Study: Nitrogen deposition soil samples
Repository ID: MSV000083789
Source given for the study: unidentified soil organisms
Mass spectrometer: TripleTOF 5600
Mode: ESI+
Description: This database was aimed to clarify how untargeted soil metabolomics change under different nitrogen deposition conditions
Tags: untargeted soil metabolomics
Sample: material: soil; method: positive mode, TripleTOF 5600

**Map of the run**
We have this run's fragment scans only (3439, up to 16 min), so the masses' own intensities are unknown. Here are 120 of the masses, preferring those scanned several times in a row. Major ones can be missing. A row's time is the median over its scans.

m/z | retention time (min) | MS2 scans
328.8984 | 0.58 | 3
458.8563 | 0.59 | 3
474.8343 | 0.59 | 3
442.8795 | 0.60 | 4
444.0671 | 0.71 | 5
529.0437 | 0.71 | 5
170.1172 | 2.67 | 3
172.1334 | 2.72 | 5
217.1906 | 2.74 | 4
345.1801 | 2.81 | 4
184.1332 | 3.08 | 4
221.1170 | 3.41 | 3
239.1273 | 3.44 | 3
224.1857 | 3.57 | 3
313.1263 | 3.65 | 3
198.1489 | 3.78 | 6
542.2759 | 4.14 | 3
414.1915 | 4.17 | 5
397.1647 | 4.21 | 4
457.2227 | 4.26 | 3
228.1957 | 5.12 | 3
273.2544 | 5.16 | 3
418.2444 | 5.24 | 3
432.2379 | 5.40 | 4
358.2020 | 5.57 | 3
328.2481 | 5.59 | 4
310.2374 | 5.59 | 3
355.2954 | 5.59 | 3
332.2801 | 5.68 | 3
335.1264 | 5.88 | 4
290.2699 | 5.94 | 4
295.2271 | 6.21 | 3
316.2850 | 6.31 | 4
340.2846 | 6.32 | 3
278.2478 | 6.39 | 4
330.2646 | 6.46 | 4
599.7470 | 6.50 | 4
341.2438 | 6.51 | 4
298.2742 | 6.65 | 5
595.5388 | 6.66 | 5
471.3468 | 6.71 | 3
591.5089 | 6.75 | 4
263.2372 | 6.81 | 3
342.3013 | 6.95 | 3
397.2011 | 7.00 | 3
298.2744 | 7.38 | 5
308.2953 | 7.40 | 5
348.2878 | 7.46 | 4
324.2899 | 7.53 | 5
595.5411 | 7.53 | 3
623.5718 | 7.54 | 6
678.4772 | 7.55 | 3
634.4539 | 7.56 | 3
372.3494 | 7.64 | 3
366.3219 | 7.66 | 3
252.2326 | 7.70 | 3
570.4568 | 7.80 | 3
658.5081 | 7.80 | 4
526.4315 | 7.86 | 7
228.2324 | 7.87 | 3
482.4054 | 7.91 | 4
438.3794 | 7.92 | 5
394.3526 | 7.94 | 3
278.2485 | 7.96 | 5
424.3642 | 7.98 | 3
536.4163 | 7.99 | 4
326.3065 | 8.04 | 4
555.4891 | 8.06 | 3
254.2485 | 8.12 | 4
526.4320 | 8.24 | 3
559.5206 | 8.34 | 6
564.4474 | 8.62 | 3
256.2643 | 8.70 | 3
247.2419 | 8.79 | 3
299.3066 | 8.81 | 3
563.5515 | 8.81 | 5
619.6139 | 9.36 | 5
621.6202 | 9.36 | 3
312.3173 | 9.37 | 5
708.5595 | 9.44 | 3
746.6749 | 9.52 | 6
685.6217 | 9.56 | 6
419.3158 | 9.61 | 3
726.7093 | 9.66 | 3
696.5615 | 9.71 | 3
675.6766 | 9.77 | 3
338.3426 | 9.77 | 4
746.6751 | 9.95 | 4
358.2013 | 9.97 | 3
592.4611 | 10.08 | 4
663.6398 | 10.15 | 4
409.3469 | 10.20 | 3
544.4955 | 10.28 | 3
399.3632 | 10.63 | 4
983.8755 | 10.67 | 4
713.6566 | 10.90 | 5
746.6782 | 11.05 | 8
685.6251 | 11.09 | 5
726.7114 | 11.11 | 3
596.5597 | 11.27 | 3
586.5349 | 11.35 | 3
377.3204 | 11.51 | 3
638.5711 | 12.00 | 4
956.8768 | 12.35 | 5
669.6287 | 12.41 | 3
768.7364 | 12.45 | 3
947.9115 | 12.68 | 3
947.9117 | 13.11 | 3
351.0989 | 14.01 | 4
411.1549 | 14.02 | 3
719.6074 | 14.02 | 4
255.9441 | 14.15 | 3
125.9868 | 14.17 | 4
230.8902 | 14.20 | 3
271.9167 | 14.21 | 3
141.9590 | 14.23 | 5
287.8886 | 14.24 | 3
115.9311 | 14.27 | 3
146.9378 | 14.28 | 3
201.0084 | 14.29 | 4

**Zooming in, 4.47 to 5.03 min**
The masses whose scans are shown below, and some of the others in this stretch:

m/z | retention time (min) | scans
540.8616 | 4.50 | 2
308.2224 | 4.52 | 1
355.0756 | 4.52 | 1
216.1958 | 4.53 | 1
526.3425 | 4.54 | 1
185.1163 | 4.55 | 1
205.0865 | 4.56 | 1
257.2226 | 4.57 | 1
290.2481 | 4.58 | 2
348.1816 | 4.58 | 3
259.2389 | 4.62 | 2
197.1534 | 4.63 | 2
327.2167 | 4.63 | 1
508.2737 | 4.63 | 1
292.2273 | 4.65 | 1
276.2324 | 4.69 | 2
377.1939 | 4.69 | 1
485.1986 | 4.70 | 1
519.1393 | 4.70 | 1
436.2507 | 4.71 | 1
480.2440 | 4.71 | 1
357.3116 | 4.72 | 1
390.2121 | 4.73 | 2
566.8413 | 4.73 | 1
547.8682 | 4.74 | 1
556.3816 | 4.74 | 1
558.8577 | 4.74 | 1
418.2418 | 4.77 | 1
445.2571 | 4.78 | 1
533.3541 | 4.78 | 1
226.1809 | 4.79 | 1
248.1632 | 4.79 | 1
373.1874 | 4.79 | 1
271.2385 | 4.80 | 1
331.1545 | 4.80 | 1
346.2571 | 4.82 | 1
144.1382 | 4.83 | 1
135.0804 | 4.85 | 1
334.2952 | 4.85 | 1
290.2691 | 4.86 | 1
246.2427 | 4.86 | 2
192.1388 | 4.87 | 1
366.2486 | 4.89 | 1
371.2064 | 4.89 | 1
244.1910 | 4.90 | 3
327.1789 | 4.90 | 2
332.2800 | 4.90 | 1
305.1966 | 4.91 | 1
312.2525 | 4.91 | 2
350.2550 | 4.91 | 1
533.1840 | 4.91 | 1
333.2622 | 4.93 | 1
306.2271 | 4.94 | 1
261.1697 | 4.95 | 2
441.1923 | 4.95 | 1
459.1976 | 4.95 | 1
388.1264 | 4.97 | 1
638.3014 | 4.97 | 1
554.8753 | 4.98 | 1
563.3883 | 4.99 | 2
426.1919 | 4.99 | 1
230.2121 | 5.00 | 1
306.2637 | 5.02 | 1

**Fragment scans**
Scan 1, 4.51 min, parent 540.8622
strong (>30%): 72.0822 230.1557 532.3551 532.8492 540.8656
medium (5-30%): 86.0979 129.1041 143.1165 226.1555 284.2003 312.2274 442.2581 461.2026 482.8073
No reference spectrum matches. Formula: undetermined. Small ions: 129.1041 C6H13N2O+, 86.0979 C5H12N+, 72.0822 C4H10N+.

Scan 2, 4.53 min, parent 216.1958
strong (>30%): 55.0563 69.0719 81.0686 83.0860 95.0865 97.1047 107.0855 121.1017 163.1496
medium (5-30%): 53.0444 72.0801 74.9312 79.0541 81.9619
Composition C12H26NO2+; not identified further. Estimated probability 0.99.
Fragment ions: m/z 163.1496 C12H19+ (2 H2O + NH3 lost); m/z 121.1017 C9H13+; m/z 107.0855 C8H11+; m/z 95.0865 C7H11+; m/z 83.0860 C6H11+; m/z 81.0686 C6H9+; m/z 79.0541 C6H7+; m/z 72.0801 C4H10N+

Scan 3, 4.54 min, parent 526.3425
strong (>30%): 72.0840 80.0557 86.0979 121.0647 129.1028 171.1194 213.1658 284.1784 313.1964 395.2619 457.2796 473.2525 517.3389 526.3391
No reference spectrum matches. Formula: undetermined. Small ions: 86.0979 C5H12N+.

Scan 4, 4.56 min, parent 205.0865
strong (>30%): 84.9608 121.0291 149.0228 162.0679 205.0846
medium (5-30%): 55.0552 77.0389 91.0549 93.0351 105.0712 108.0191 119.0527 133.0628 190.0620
Composition C12H13O3+; not identified further. Estimated probability 0.98.
Fragment ions: m/z 205.0846 C12H13O3+ (precursor); m/z 149.0228 C8H5O3+ (C4H8 lost); m/z 121.0291 C7H5O2+ (C5H8O lost); m/z 105.0712 C8H9+; m/z 93.0351 C6H5O+; m/z 91.0549 C7H7+; m/z 77.0389 C6H5+; m/z 55.0552 C4H7+

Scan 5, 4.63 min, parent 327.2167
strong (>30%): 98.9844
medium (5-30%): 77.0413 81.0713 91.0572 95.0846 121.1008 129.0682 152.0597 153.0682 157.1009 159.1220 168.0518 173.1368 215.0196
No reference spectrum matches. Formula: undetermined. Small ions: 81.0713 C6H9+.

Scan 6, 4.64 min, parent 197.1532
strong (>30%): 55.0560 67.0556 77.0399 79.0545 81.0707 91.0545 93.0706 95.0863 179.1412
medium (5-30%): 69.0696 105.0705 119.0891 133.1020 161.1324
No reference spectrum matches. Formula: undetermined. Losses from the precursor: 2 H2O to 161.1324. Small ions: 95.0863 C7H11+, 93.0706 C7H9+, 81.0707 C6H9+, 79.0545 C6H7+, 69.0696 C5H9+, 67.0556 C5H7+.

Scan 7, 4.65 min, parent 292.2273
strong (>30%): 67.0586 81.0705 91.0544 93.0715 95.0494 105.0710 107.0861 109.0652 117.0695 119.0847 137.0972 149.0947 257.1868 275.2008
Composition C18H30NO2+; not identified further. Estimated probability 0.99.
Fragment ions: m/z 275.2008 C18H27O2+ (NH3 lost); m/z 137.0972 C9H13O+; m/z 119.0847 C9H11+; m/z 117.0695 C9H9+; m/z 109.0652 C7H9O+; m/z 107.0861 C8H11+; m/z 105.0710 C8H9+; m/z 95.0494 C6H7O+; m/z 93.0715 C7H9+; m/z 91.0544 C7H7+; m/z 81.0705 C6H9+

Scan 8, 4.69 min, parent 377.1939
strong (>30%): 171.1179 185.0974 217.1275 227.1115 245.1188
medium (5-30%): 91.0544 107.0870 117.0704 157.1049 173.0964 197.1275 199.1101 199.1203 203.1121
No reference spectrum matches. Formula: undetermined. Small ions: 171.1179 C13H15+, 117.0704 C9H9+, 107.0870 C8H11+.

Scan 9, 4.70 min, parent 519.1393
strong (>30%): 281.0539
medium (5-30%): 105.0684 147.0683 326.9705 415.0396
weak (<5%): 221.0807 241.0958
Likely siloxane background ion. Estimated probability 0.95.

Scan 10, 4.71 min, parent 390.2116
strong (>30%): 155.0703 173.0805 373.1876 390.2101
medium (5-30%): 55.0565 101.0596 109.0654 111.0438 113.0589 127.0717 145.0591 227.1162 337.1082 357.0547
C18H32NO8+; most likely C18H28O8 as [M+NH4]+. No structure assigned. Estimated probability 0.97. Likely class: Carboxylic acids and derivatives.
Ranked candidates for C18H28O8 [M+NH4]+: O=C1CCCCC(=O)OCCOC(=O)CCCCC(=O)OCCCCO1 (in silico): 0.11; not listed: 0.89
Fragment ions: m/z 390.2101 C18H32NO8+ (precursor); m/z 373.1876 C18H29O8+ (NH3 lost); m/z 173.0805 C8H13O4+; m/z 155.0703 C8H11O3+; m/z 113.0589 C6H9O2+; m/z 111.0438 C6H7O2+; m/z 109.0654 C7H9O+; m/z 101.0596 C5H9O2+

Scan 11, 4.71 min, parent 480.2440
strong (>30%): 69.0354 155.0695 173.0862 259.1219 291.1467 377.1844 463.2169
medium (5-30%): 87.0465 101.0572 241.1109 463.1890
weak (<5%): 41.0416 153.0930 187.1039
Composition C21H38NO11+; not identified further. Estimated probability 0.99. Likely class: Carboxylic acids and derivatives.
Fragment ions: m/z 463.2169 C21H35O11+ (NH3 lost); m/z 291.1467 C13H23O7+; m/z 155.0695 C8H11O3+

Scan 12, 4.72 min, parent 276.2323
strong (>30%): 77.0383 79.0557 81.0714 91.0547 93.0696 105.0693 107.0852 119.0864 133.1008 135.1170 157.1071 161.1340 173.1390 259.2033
Composition C18H30NO+; not identified further. Estimated probability 0.99.
Fragment ions: m/z 161.1340 C12H17+; m/z 135.1170 C10H15+; m/z 133.1008 C10H13+; m/z 119.0864 C9H11+; m/z 107.0852 C8H11+; m/z 105.0693 C8H9+; m/z 93.0696 C7H9+; m/z 91.0547 C7H7+; m/z 81.0714 C6H9+; m/z 79.0557 C6H7+; m/z 77.0383 C6H5+

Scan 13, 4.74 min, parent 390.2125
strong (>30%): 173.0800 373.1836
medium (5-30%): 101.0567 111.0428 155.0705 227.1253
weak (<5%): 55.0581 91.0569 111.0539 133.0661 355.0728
C18H32NO8+; most likely C18H28O8 as [M+NH4]+. No structure assigned. Estimated probability 0.98. Likely class: Carboxylic acids and derivatives.
Ranked candidates for C18H28O8 [M+NH4]+: O=C1CCCCC(=O)OCCOC(=O)CCCCC(=O)OCCCCO1 (in silico): 0.11; not listed: 0.89
Fragment ions: m/z 373.1836 C18H29O8+ (NH3 lost); m/z 173.0800 C8H13O4+; m/z 155.0705 C8H11O3+

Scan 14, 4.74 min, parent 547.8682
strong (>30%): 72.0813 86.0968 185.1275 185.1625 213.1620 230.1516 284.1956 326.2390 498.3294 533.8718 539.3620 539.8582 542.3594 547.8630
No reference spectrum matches. Formula: undetermined. Small ions: 86.0968 C5H12N+, 72.0813 C4H10N+.

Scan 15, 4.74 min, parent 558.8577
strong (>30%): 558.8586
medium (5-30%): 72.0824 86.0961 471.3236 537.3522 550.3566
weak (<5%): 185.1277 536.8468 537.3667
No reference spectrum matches. Formula: undetermined. Small ions: 86.0961 C5H12N+, 72.0824 C4H10N+.

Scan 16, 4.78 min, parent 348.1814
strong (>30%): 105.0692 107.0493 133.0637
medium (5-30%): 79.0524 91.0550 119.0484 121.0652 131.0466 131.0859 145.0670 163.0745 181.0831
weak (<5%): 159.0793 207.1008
C19H26NO5+; most likely C19H22O5 as [M+NH4]+. No structure assigned. Estimated probability 0.75.
Ranked candidates for C19H22O5 [M+NH4]+: OCC(O)COc1ccc(Cc2ccc(OCC3CO3)cc2)cc1: 0.18; OCC(O)COc1ccccc1Cc1ccccc1OCC1CO1: 0.06; OCC(O)COc1ccccc1Cc1ccc(OCC2CO2)cc1: 0.05; not listed: 0.71
Fragment ions: m/z 207.1008 C12H15O3+; m/z 163.0745 C10H11O2+; m/z 159.0793 C11H11O+; m/z 133.0637 C9H9O+; m/z 131.0859 C10H11+; m/z 121.0652 C8H9O+; m/z 119.0484 C8H7O+; m/z 107.0493 C7H7O+; m/z 105.0692 C8H9+; m/z 91.0550 C7H7+

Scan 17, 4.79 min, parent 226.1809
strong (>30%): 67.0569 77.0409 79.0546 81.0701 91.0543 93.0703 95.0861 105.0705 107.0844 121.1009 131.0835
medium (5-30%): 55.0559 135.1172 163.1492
Composition C13H24NO2+; not identified further. Estimated probability 1.00.
Fragment ions: m/z 163.1492 C12H19+ (CH5NO2 lost); m/z 135.1172 C10H15+ (C3H9NO2 lost); m/z 121.1009 C9H13+; m/z 107.0844 C8H11+; m/z 105.0705 C8H9+; m/z 95.0861 C7H11+; m/z 93.0703 C7H9+; m/z 91.0543 C7H7+; m/z 81.0701 C6H9+; m/z 79.0546 C6H7+; m/z 55.0559 C4H7+

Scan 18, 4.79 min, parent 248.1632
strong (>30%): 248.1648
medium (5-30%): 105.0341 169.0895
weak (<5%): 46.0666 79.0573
Composition C13H23NNaO2+; not identified further. Another ion of the same compound would help confirm this.

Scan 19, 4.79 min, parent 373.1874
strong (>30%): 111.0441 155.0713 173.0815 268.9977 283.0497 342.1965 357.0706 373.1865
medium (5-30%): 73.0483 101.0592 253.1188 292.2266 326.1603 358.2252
Elutes with scan 10, and the two masses fit one molecule, C18H28O8, as [M+NH4]+ there and [M+H]+ here. So this ion is probably C18H29O8+.

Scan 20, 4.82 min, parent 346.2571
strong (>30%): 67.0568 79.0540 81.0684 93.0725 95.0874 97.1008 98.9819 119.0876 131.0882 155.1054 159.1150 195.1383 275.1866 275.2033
Composition C18H36NO5+; not identified further. A better scan would help confirm this. Some main peaks are unassigned, so the spectrum may be mixed.

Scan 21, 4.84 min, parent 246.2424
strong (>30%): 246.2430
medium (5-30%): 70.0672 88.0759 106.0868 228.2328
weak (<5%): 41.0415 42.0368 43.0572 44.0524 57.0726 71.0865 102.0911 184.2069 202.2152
Composition C14H32NO2+; not identified further. Estimated probability 1.00.
Fragment ions: m/z 246.2430 C14H32NO2+ (precursor); m/z 228.2328 C14H30NO+ (H2O lost); m/z 202.2152 C12H28NO+ (C2H4O lost); m/z 184.2069 C12H26N+ (C2H6O2 lost); m/z 71.0865 C5H11+

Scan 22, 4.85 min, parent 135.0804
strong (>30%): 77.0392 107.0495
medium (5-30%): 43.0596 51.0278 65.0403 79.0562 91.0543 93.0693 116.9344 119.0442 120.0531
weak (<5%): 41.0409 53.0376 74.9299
Composition C9H11O+; not identified further. Estimated probability 1.00.
Fragment ions: m/z 107.0495 C7H7O+ (C2H4 lost); m/z 93.0693 C7H9+ (C2H2O lost); m/z 91.0543 C7H7+ (C2H4O lost); m/z 77.0392 C6H5+ (C3H6O lost); m/z 65.0403 C5H5+ (C4H6O lost)

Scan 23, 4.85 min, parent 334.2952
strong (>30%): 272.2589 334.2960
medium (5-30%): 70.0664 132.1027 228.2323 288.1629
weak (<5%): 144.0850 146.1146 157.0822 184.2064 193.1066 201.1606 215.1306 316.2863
Tentatively 2-[2-[decyl-[2-(2-hydroxyethoxy)ethyl]amino]ethoxy]ethanol, CCCCCCCCCCN(CCOCCO)CCOCCO or a related isomer (C18H39NO4, [M+H]+). A better scan would help confirm this. Estimated probability 0.54.
Fragment ions: m/z 334.2960 C18H40NO4+ (precursor); m/z 316.2863 C18H38NO3+ (H2O lost); m/z 272.2589 C16H34NO2+ (C2H6O2 lost); m/z 228.2323 C14H30NO+; m/z 184.2064 C12H26N+; m/z 132.1027 C6H14NO2+; m/z 70.0664 C4H8N+

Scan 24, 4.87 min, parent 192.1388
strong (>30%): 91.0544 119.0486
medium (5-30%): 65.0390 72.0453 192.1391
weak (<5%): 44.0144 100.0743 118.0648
Composition C12H18NO+; not identified further. Estimated probability 1.00. Likely class: Benzene and substituted derivatives.
Fragment ions: m/z 192.1391 C12H18NO+ (precursor); m/z 119.0486 C8H7O+ (C4H11N lost); m/z 118.0648 C8H8N+ (C4H10O lost); m/z 91.0544 C7H7+; m/z 72.0453 C3H6NO+; m/z 65.0390 C5H5+

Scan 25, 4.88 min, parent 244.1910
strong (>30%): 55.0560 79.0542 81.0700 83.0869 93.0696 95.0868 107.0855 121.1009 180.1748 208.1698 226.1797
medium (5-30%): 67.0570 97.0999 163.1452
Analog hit: Brassylic acid | O=C(O)CCCCCCCCCCCC(=O)O | [M+H]+ | delta -0.9840 | +HN -O. Formula C13H25NO3, [M+H]+. The scaffold is a hypothesis.
Fragment ions: m/z 226.1797 C13H24NO2+ (H2O lost); m/z 208.1698 C13H22NO+ (2 H2O lost); m/z 180.1748 C12H22N+ (CH2O2 + H2O lost); m/z 121.1009 C9H13+; m/z 107.0855 C8H11+; m/z 97.0999 C7H13+; m/z 95.0868 C7H11+; m/z 93.0696 C7H9+; m/z 83.0869 C6H11+; m/z 81.0700 C6H9+; m/z 79.0542 C6H7+

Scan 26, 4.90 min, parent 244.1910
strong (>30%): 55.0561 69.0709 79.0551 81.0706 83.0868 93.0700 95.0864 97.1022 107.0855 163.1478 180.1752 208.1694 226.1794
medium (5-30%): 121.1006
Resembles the [M+H]+ spectrum of Brassylic acid (O=C(O)CCCCCCCCCCCC(=O)O, m/z 245.1747); the precursor differs by +HN -O. So [M+H]+ of C13H25NO3. Most simply O replaced by NH (such as acid to amide), position undetermined. Treat the relationship as a lead only.
Fragment ions: m/z 226.1794 C13H24NO2+ (H2O lost); m/z 208.1694 C13H22NO+ (2 H2O lost); m/z 180.1752 C12H22N+ (CH2O2 + H2O lost); m/z 163.1478 C12H19+; m/z 121.1006 C9H13+; m/z 107.0855 C8H11+; m/z 97.1022 C7H13+; m/z 95.0864 C7H11+; m/z 93.0700 C7H9+; m/z 83.0868 C6H11+; m/z 81.0706 C6H9+; m/z 79.0551 C6H7+; m/z 69.0709 C5H9+

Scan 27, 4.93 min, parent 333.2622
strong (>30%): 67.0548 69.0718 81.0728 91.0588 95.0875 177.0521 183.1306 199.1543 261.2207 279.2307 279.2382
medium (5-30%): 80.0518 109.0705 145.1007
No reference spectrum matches. Formula: undetermined. Losses from the precursor: 3 H2O to 279.2307. Small ions: 67.0548 C5H7+.

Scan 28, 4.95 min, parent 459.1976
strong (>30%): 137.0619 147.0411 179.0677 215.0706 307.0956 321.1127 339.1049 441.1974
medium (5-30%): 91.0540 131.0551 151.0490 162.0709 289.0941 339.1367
Ion formula probably C25H31O8+. Another ion of the same compound would help confirm this. Some main peaks are unassigned, so the spectrum may be mixed.

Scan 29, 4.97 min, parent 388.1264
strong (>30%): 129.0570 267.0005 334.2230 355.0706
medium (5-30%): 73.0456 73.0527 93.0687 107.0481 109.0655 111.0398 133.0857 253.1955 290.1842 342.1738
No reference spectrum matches. Formula: undetermined.

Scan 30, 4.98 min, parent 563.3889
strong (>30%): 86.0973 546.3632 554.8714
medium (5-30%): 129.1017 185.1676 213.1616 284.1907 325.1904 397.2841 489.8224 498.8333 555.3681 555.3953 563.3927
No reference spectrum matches. Formula: undetermined. Losses from the precursor: NH3 to 546.3632. Small ions: 86.0973 C5H12N+.

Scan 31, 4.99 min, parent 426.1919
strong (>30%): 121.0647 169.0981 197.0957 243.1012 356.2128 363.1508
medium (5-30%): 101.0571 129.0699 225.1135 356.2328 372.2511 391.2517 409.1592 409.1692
Ion formula probably C24H28NO6+. Estimated probability 0.61.
Fragment ions: m/z 409.1692 C24H25O6+ (NH3 lost); m/z 243.1012 C15H15O3+; m/z 225.1135 C12H17O4+; m/z 197.0957 C14H13O+; m/z 129.0699 C10H9+; m/z 121.0647 C8H9O+

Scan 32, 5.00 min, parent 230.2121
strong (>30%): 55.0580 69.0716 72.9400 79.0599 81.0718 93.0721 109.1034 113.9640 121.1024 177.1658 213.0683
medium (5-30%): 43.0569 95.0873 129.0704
Ion formula probably C13H28NO2+. Some main peaks are unassigned, so the spectrum may be mixed.

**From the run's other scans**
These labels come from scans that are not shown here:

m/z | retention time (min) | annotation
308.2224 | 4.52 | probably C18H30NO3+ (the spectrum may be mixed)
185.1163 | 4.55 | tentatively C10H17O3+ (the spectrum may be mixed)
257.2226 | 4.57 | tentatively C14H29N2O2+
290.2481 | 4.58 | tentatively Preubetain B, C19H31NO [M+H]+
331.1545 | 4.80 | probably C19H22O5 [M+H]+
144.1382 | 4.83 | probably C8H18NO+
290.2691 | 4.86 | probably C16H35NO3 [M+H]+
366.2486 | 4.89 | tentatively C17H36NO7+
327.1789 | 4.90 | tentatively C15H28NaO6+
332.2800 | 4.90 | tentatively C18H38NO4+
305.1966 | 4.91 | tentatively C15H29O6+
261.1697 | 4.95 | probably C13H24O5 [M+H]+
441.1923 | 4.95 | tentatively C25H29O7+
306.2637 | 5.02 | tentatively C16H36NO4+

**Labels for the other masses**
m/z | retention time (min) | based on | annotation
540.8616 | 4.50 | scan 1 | unknown
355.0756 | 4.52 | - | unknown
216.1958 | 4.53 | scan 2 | C12H26NO2+
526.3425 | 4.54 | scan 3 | unknown
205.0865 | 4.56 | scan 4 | C12H13O3+
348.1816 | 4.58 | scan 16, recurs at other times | probably C19H22O5 [M+NH4]+ (perhaps background, or a peak's tail)
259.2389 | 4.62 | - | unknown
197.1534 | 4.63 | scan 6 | unknown
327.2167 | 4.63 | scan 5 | unknown
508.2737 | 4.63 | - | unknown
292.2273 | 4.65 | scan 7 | C18H30NO2+
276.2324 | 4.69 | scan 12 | C18H30NO+
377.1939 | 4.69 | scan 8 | unknown
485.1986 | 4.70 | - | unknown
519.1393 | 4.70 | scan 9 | probably a siloxane background ion
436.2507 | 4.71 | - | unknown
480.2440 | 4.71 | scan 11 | C21H38NO11+
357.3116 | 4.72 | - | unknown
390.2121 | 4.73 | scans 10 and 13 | probably C18H28O8 [M+NH4]+
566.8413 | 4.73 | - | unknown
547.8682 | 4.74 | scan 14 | unknown
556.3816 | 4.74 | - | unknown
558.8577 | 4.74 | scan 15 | unknown
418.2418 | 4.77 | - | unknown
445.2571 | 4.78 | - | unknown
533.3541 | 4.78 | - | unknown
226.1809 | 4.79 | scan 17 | C13H24NO2+
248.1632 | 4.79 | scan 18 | probably C13H23NNaO2+
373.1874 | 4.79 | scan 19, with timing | probably [M+H]+ of the molecule that gives 390.2121 (C18H28O8)
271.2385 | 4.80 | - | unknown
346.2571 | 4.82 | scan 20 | probably C18H36NO5+ (the spectrum may be mixed)
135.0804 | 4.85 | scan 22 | C9H11O+
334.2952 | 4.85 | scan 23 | tentatively 2-[2-[decyl-[2-(2-hydroxyethoxy)ethyl]amino]ethoxy]ethanol or an isomer, C18H39NO4 [M+H]+, usually a lab contaminant
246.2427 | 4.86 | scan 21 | C14H32NO2+
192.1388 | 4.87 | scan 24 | C12H18NO+
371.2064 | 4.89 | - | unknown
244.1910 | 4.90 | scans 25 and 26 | probably C13H25NO3 [M+H]+
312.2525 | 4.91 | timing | probably [M+Na]+ of the molecule that gives 290.2691 (C16H35NO3)
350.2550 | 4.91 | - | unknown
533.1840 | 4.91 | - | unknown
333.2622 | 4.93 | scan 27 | unknown
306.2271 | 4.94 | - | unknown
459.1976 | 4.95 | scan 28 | tentatively C25H31O8+ (the spectrum may be mixed)
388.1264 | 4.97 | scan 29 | unknown
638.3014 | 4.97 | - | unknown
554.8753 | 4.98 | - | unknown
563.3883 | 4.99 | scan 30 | unknown
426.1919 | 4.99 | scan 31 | tentatively C24H28NO6+
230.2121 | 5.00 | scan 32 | tentatively C13H28NO2+ (the spectrum may be mixed)

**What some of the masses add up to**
- At 4.73 min, 2 masses probably come from one molecule, C18H28O8: 390.2121 [M+NH4]+ and 373.1874 [M+H]+.
- At 4.86 min, 2 masses probably come from one molecule, C16H35NO3: 290.2691 [M+H]+ and 312.2525 [M+Na]+.